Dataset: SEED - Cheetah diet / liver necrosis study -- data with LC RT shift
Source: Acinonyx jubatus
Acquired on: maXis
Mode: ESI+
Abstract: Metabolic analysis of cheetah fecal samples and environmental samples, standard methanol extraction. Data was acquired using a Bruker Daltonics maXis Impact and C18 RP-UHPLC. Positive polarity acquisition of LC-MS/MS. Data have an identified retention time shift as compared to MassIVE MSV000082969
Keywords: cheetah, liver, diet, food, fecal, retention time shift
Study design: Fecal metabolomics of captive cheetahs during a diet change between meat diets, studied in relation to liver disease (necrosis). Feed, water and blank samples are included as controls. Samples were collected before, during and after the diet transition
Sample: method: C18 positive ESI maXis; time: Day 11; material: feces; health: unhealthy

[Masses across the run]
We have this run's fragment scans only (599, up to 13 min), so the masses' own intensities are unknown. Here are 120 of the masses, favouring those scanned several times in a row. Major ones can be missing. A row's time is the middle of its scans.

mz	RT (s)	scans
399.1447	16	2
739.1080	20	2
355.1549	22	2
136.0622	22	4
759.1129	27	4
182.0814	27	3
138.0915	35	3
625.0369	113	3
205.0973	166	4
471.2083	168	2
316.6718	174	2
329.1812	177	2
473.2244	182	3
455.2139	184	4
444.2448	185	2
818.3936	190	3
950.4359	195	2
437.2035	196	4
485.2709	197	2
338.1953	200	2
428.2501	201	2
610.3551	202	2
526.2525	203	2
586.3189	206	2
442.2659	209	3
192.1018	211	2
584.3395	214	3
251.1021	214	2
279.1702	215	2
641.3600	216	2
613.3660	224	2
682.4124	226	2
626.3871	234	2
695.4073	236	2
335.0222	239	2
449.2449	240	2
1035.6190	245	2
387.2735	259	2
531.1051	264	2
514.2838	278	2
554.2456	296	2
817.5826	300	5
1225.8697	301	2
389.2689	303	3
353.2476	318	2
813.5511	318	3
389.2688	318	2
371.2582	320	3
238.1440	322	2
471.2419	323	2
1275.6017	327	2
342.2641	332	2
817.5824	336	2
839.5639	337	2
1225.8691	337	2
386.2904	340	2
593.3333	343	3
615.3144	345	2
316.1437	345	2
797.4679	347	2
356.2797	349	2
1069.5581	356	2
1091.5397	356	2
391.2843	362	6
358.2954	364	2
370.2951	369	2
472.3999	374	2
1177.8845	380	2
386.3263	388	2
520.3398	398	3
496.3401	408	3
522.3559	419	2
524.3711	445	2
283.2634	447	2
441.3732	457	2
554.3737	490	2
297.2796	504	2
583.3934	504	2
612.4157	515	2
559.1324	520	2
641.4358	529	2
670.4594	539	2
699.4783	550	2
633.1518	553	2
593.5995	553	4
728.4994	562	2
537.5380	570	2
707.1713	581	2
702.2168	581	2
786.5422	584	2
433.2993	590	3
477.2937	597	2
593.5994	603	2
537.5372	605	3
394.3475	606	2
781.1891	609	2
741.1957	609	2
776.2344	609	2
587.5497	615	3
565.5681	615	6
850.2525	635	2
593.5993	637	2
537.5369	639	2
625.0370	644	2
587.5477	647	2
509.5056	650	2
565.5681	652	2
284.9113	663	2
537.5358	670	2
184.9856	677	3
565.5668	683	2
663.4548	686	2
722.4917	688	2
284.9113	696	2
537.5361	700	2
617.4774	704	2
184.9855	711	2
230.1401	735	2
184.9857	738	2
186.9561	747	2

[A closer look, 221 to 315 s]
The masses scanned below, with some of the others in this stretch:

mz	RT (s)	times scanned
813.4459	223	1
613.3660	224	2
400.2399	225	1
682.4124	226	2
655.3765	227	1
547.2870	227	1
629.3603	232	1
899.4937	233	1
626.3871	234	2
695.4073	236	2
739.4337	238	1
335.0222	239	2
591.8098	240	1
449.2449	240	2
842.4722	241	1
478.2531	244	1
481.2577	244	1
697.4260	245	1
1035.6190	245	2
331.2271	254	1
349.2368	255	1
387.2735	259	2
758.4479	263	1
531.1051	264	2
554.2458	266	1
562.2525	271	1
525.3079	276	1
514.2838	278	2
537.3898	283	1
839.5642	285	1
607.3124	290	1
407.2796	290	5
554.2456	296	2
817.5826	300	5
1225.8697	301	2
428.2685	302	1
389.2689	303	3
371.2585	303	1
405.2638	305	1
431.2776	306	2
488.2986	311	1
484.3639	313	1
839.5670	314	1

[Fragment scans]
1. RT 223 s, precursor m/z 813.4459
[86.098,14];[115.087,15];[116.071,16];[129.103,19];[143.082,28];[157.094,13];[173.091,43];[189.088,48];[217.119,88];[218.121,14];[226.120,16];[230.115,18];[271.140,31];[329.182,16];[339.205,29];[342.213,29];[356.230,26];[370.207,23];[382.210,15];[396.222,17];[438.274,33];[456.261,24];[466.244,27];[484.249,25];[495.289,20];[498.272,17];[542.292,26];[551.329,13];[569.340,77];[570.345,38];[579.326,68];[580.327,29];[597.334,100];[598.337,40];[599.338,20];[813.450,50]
Fragments with one fitting formula: 143.082 C6H11N2O2+, 129.103 C6H13N2O+, 116.071 C5H10NO2+, 115.087 C5H11N2O+. No formula scored well. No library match.

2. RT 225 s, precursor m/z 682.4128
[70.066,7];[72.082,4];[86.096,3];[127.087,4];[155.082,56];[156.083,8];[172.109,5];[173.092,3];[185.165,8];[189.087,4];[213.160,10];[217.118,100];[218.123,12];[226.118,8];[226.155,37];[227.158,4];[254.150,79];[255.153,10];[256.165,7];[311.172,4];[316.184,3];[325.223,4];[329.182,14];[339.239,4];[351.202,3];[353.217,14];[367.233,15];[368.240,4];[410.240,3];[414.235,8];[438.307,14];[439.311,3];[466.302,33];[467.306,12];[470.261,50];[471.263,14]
Ion formula probably C32H56N7O9+. Confidence 0.58.
Peak formulas, by exact mass: m/z 155.082 C7H11N2O2+; m/z 172.109 C7H14N3O2+; m/z 185.165 C10H21N2O+; m/z 213.160 C11H21N2O2+; m/z 217.118 C9H17N2O4+; m/z 226.118 C10H16N3O3+; m/z 226.155 C11H20N3O2+; m/z 254.150 C12H20N3O3+; m/z 256.165 C12H22N3O3+; m/z 325.223 C15H33O7+; m/z 353.217 C16H33O8+; m/z 367.233 C17H35O8+; m/z 414.235 C18H32N5O6+; m/z 470.261 C21H36N5O7+

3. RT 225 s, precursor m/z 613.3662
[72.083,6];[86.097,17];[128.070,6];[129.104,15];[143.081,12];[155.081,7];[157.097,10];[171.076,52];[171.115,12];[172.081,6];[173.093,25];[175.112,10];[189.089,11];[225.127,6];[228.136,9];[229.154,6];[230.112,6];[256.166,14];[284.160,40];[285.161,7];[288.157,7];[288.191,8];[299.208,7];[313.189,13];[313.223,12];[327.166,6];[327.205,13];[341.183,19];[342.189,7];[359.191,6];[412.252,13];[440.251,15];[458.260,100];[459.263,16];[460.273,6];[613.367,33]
C27H49N8O8+; most likely C27H48N8O8 as [M+H]+. No structure assigned. Confidence 0.87. Likely class: Polypeptides. This scan alone may not settle the call.
Peak formulas, by exact mass: m/z 86.097 C5H12N+; m/z 128.070 C6H10NO2+; m/z 155.081 C7H11N2O2+; m/z 157.097 C7H13N2O2+; m/z 171.076 C7H11N2O3+; m/z 173.093 C7H13N2O3+; m/z 175.112 C12H15O+; m/z 189.089 C8H9N6+; m/z 229.154 C11H21N2O3+; m/z 256.166 C12H22N3O3+; m/z 299.208 C14H27N4O3+; m/z 313.189 C15H21N8+; m/z 313.223 C13H27N7O2+•; m/z 327.166 C14H23N4O5+; m/z 327.205 C16H23N8+; m/z 341.183 C15H25N4O5+; m/z 412.252 C14H34N7O7+; m/z 440.251 C20H34N5O6+; m/z 613.367 precursor

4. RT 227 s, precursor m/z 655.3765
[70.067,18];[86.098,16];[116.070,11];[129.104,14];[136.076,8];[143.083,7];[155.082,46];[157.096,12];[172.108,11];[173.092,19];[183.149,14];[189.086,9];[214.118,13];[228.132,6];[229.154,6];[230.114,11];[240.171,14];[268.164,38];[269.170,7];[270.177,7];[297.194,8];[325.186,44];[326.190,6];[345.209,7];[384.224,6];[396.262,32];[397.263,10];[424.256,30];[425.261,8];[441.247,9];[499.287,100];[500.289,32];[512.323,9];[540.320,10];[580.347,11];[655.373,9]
Fragments with one fitting formula: 173.092 C7H13N2O3+, 172.108 C7H14N3O2+, 155.082 C7H11N2O2+, 136.076 C8H10NO+, 116.070 C5H10NO2+. No formula scored well. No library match.

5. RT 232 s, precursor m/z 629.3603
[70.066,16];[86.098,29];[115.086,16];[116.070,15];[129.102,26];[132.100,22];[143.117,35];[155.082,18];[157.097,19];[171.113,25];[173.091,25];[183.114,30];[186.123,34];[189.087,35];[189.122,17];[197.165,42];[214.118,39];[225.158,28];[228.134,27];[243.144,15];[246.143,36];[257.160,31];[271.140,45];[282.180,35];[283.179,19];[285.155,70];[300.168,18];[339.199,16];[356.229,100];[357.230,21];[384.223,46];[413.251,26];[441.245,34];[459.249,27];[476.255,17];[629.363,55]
Fragments with one fitting formula: 171.113 C8H15N2O2+, 157.097 C7H13N2O2+, 155.082 C7H11N2O2+, 129.102 C6H13N2O+. No formula scored well. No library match.

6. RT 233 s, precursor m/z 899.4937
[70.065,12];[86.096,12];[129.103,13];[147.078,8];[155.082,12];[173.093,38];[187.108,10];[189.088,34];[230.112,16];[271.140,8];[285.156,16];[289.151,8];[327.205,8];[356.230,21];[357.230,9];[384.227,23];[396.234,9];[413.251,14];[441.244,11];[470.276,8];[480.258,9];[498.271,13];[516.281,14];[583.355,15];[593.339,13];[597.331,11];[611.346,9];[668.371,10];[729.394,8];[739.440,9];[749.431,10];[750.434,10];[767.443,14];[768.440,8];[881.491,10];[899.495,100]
Fragments with one fitting formula: 173.093 C7H13N2O3+, 155.082 C7H11N2O2+, 129.103 C6H13N2O+, 86.096 C5H12N+, 70.065 C4H8N+. Possible markers: 86.096 (leucine or isoleucine immonium), 70.065 (proline immonium). No formula scored well. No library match.

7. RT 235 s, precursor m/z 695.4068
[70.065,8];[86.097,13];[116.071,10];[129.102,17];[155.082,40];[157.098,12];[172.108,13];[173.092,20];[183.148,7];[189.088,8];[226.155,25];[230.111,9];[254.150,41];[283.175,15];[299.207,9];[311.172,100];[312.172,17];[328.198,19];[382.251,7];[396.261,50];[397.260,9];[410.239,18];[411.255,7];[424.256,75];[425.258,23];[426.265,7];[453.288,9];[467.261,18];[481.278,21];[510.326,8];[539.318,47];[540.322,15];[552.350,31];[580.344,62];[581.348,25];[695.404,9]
Ion formula probably C32H55N8O9+. Confidence 0.51.
Peak formulas, by exact mass: m/z 70.065 C4H8N+; m/z 86.097 C5H12N+; m/z 116.071 C5H10NO2+; m/z 129.102 C6H13N2O+; m/z 155.082 C7H11N2O2+; m/z 157.098 C7H13N2O2+; m/z 172.108 C7H14N3O2+; m/z 173.092 C7H13N2O3+; m/z 226.155 C11H20N3O2+; m/z 254.150 C12H20N3O3+; m/z 312.172 C18H22N3O2+; m/z 411.255 C26H35O4+; m/z 426.265 C26H36NO4+; m/z 467.261 C21H35N6O6+; m/z 481.278 C22H37N6O6+; m/z 510.326 C20H44N7O8+; m/z 539.318 C25H43N6O7+; m/z 552.350 C26H46N7O6+; m/z 695.404 precursor

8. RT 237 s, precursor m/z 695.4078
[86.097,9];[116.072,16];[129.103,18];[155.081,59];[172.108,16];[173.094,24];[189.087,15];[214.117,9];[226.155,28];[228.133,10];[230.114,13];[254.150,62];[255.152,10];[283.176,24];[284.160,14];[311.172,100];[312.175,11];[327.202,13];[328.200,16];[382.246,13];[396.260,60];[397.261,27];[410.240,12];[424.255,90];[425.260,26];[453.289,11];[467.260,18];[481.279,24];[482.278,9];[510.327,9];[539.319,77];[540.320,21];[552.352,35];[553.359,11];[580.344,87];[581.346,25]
Ion formula probably C32H55N8O9+. Confidence 0.51.
Peak formulas, by exact mass: m/z 86.097 C5H12N+; m/z 129.103 C6H13N2O+; m/z 155.081 C7H11N2O2+; m/z 172.108 C7H14N3O2+; m/z 189.087 C7H13N2O4+; m/z 226.155 C11H20N3O2+; m/z 230.114 C9H16N3O4+; m/z 254.150 C12H20N3O3+; m/z 283.176 C12H27O7+; m/z 284.160 C13H22N3O4+; m/z 467.260 C21H35N6O6+; m/z 481.279 C22H37N6O6+; m/z 539.319 C25H43N6O7+; m/z 552.352 C26H46N7O6+

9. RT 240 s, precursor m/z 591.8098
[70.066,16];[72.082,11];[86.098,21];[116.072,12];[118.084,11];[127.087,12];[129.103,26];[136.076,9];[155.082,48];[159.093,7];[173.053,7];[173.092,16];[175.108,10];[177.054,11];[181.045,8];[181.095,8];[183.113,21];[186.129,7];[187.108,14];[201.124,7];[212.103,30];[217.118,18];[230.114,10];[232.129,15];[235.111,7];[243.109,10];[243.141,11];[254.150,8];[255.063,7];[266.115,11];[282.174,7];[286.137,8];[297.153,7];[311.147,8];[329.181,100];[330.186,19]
Fragments with one fitting formula: 136.076 C8H10NO+, 129.103 C6H13N2O+, 127.087 C6H11N2O+, 70.066 C4H8N+. Possible markers: 70.066 (proline immonium). No formula scored well. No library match.

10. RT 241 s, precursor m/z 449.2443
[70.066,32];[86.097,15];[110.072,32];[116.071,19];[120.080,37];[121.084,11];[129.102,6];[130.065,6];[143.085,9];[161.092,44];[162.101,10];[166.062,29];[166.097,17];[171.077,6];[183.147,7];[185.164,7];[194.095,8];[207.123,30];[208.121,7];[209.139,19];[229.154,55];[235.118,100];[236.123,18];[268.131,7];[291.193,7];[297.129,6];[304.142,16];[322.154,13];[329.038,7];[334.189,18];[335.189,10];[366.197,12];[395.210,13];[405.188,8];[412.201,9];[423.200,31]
Likely magnesium adduct ion: MgC17H37N4O8+. Confidence 0.81.

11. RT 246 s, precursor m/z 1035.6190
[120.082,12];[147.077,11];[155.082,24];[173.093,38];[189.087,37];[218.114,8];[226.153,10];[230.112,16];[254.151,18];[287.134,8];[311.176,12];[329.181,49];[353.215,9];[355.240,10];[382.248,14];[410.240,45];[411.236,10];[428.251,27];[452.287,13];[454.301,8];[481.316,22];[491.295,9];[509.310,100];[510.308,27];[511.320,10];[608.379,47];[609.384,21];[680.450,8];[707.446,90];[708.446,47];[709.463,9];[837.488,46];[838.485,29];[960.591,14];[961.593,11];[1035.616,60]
Ion formula probably C48H83N12O13+. Confidence 0.58.
Peak formulas, by exact mass: m/z 147.077 C5H11N2O3+; m/z 155.082 C7H11N2O2+; m/z 173.093 C7H13N2O3+; m/z 189.087 C7H13N2O4+; m/z 218.114 C8H16N3O4+; m/z 254.151 C12H20N3O3+; m/z 311.176 C19H23N2O2+; m/z 355.240 C22H31N2O2+; m/z 382.248 C19H28N9+; m/z 454.301 C21H44NO9+; m/z 960.591 C46H78N11O11+ (loss of C2H5NO2); m/z 1035.616 precursor

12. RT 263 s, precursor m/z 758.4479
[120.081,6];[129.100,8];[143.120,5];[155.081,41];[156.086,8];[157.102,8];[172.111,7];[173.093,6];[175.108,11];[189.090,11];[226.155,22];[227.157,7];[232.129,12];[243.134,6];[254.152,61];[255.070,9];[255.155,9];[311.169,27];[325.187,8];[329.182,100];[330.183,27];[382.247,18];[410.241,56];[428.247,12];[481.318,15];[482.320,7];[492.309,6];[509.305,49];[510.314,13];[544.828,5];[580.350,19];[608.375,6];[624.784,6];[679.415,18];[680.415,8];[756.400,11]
Fragments with one fitting formula: 157.102 C12H13+, 120.081 C8H10N+. No formula scored well. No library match.

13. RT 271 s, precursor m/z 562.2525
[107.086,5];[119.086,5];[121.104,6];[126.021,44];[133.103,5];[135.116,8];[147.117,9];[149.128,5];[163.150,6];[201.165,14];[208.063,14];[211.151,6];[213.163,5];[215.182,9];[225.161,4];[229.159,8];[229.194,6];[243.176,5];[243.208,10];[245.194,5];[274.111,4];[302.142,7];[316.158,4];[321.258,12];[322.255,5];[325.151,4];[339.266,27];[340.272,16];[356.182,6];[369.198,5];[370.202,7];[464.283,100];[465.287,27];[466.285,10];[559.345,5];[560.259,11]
C26H44NO8S2+; most likely C26H45NO9S2 as [M+H-H2O]+. No structure assigned. Confidence 0.90. Likely class: Steroids and steroid derivatives.
Peak formulas, by exact mass: m/z 107.086 C8H11+; m/z 119.086 C9H11+; m/z 126.021 C2H8NO3S+; m/z 147.117 C11H15+; m/z 229.159 C16H21O+; m/z 245.194 C14H29OS+; m/z 274.111 C12H20NO4S+; m/z 302.142 C14H24NO4S+; m/z 316.158 C15H26NO4S+; m/z 321.258 C24H33+; m/z 325.151 C14H29O4S2+; m/z 464.283 C26H42NO4S+ (loss of H2O4S)

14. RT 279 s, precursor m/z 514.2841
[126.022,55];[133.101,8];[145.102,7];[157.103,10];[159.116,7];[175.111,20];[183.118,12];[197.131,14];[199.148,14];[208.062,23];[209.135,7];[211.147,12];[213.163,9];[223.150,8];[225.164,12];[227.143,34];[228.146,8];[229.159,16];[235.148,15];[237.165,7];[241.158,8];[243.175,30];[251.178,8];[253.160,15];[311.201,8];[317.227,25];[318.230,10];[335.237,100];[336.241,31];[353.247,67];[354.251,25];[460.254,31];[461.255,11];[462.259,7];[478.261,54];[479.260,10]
Tentatively 7-oxo-taurodeoxycholate, CC(CCC(=O)NCCS(=O)(=O)O)C1CCC2C3C(=O)CC4CC(O)CCC4(C)C3CC(O)C12C (C26H43NO7S, [M+H]+). Confidence 0.68.
Structure candidates for C26H43NO7S [M+H]+, most likely first: 7-oxo-taurodeoxycholate, CC(CCC(=O)NCCS(=O)(=O)O)C1CCC2C3C(=O)CC4CC(O)CCC4(C)C3CC(O)C12C, p=68%; other, p=32%
Peak formulas, by exact mass: m/z 126.022 C2H8NO3S+; m/z 133.101 C10H13+; m/z 145.102 C11H13+; m/z 183.118 C14H15+; m/z 199.148 C15H19+; m/z 223.150 C17H19+; m/z 225.164 C17H21+; m/z 227.143 C16H19O+; m/z 229.159 C16H21O+; m/z 235.148 C18H19+; m/z 237.165 C18H21+; m/z 243.175 C17H23O+; m/z 317.227 C24H29+; m/z 335.237 C24H31O+; m/z 353.247 C24H33O2+; m/z 460.254 C26H38NO4S+ (loss of 3 H2O)

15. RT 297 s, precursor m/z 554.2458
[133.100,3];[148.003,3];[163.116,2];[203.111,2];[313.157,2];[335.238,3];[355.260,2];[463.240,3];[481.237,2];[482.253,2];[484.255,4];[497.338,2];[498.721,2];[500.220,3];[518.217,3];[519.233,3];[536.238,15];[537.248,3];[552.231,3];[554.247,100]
Tentative formulas, best first: C33H36N3O3S+, score 0.12. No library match.

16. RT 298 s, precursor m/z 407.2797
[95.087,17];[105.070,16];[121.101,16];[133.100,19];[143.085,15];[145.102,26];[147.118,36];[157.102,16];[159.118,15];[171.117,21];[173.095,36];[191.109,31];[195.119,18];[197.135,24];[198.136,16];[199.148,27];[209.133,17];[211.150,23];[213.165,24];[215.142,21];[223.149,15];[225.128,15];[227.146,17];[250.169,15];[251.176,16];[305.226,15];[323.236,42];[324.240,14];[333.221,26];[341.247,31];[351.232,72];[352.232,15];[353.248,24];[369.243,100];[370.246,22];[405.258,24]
Composition C24H39O5+; not identified further.

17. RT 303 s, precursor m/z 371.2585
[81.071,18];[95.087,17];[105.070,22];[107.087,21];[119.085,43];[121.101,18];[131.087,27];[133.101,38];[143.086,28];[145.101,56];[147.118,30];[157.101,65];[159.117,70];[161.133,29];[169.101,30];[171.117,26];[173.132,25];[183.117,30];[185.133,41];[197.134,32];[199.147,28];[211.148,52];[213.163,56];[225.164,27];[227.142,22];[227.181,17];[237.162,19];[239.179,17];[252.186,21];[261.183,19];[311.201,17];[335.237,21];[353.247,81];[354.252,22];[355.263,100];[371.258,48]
Composition C24H35O3+; not identified further. Confidence 1.00. Likely class: Steroids and steroid derivatives.
Peak formulas, by exact mass: m/z 105.070 C8H9+; m/z 119.085 C9H11+; m/z 121.101 C9H13+; m/z 131.087 C10H11+; m/z 133.101 C10H13+; m/z 143.086 C11H11+; m/z 145.101 C11H13+; m/z 147.118 C11H15+; m/z 157.101 C12H13+; m/z 159.117 C12H15+; m/z 161.133 C12H17+; m/z 169.101 C13H13+; m/z 171.117 C13H15+; m/z 173.132 C13H17+; m/z 183.117 C14H15+; m/z 185.133 C14H17+; m/z 197.134 C15H17+; m/z 211.148 C16H19+; m/z 225.164 C17H21+; m/z 311.201 C21H27O2+ (loss of C3H8O); m/z 335.237 C24H31O+ (loss of 2 H2O); m/z 353.247 C24H33O2+ (loss of H2O); m/z 371.258 precursor

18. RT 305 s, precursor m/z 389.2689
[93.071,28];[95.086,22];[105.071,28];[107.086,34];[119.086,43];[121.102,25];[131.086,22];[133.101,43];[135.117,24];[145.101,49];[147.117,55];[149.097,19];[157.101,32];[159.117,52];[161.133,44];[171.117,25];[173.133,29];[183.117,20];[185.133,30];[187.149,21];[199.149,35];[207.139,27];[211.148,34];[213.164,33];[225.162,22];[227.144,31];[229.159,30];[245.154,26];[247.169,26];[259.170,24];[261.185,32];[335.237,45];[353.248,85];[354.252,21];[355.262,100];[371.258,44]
Composition C24H37O4+; not identified further. Confidence 1.00.
Peak formulas, by exact mass: m/z 93.071 C7H9+; m/z 95.086 C7H11+; m/z 105.071 C8H9+; m/z 107.086 C8H11+; m/z 119.086 C9H11+; m/z 121.102 C9H13+; m/z 131.086 C10H11+; m/z 133.101 C10H13+; m/z 135.117 C10H15+; m/z 145.101 C11H13+; m/z 147.117 C11H15+; m/z 149.097 C10H13O+; m/z 157.101 C12H13+; m/z 159.117 C12H15+; m/z 161.133 C12H17+; m/z 171.117 C13H15+; m/z 173.133 C13H17+; m/z 183.117 C14H15+; m/z 185.133 C14H17+; m/z 187.149 C14H19+; m/z 199.149 C15H19+; m/z 207.139 C13H19O2+; m/z 211.148 C16H19+; m/z 213.164 C16H21+; m/z 227.144 C16H19O+; m/z 229.159 C16H21O+; m/z 245.154 C16H21O2+; m/z 259.170 C17H23O2+; m/z 261.185 C17H25O2+; m/z 335.237 C24H31O+ (loss of 3 H2O); m/z 353.248 C24H33O2+ (loss of 2 H2O); m/z 371.258 C24H35O3+ (loss of H2O)

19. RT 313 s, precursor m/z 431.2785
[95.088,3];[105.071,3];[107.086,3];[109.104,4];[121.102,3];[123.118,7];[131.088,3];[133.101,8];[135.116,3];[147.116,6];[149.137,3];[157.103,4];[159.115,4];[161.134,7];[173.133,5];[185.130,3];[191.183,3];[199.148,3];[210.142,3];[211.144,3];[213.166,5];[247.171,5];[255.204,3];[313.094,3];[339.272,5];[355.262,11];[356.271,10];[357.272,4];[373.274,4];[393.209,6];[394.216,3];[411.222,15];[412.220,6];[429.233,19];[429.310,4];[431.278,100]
Composition C24H40NaO5+; not identified further. This scan alone may not settle the call.

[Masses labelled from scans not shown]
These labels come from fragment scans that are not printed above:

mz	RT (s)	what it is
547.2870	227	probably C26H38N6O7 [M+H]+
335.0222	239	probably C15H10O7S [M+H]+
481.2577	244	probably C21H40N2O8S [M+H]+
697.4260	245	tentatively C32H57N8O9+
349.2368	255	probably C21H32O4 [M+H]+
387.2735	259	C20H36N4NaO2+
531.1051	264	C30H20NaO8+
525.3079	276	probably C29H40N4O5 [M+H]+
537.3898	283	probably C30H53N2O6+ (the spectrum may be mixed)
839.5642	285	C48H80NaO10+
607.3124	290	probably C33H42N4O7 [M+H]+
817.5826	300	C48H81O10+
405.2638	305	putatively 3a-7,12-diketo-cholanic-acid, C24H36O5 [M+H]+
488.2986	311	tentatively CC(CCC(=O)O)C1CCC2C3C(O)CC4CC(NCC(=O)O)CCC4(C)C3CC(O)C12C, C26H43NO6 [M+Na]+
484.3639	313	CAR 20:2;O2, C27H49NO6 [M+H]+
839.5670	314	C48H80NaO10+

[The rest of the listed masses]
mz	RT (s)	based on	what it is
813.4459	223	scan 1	unassigned
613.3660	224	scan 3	probably C27H48N8O8 [M+H]+
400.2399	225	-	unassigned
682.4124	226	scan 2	tentatively C32H56N7O9+
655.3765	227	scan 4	unassigned
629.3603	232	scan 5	unassigned
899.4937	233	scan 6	unassigned
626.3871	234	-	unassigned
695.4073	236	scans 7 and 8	tentatively C32H55N8O9+
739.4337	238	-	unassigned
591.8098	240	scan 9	unassigned
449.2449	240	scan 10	probably a magnesium adduct ion
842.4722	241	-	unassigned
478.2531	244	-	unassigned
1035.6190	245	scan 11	tentatively C48H83N12O13+
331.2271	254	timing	probably [M+H-H2O]+ of the molecule that gives 349.2368 (C21H32O4)
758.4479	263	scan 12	unassigned
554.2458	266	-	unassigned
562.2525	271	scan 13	probably C26H45NO9S2 [M+H-H2O]+
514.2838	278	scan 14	tentatively 7-oxo-taurodeoxycholate, C26H43NO7S [M+H]+
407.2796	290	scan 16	probably C24H39O5+
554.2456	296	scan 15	unassigned
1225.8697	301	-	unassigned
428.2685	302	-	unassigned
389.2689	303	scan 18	C24H37O4+
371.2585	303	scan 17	C24H35O3+
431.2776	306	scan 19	probably C24H40NaO5+

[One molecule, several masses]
- At 255 s, 2 masses probably come from one molecule, C21H32O4: 349.2368 [M+H]+ and 331.2271 [M+H-H2O]+.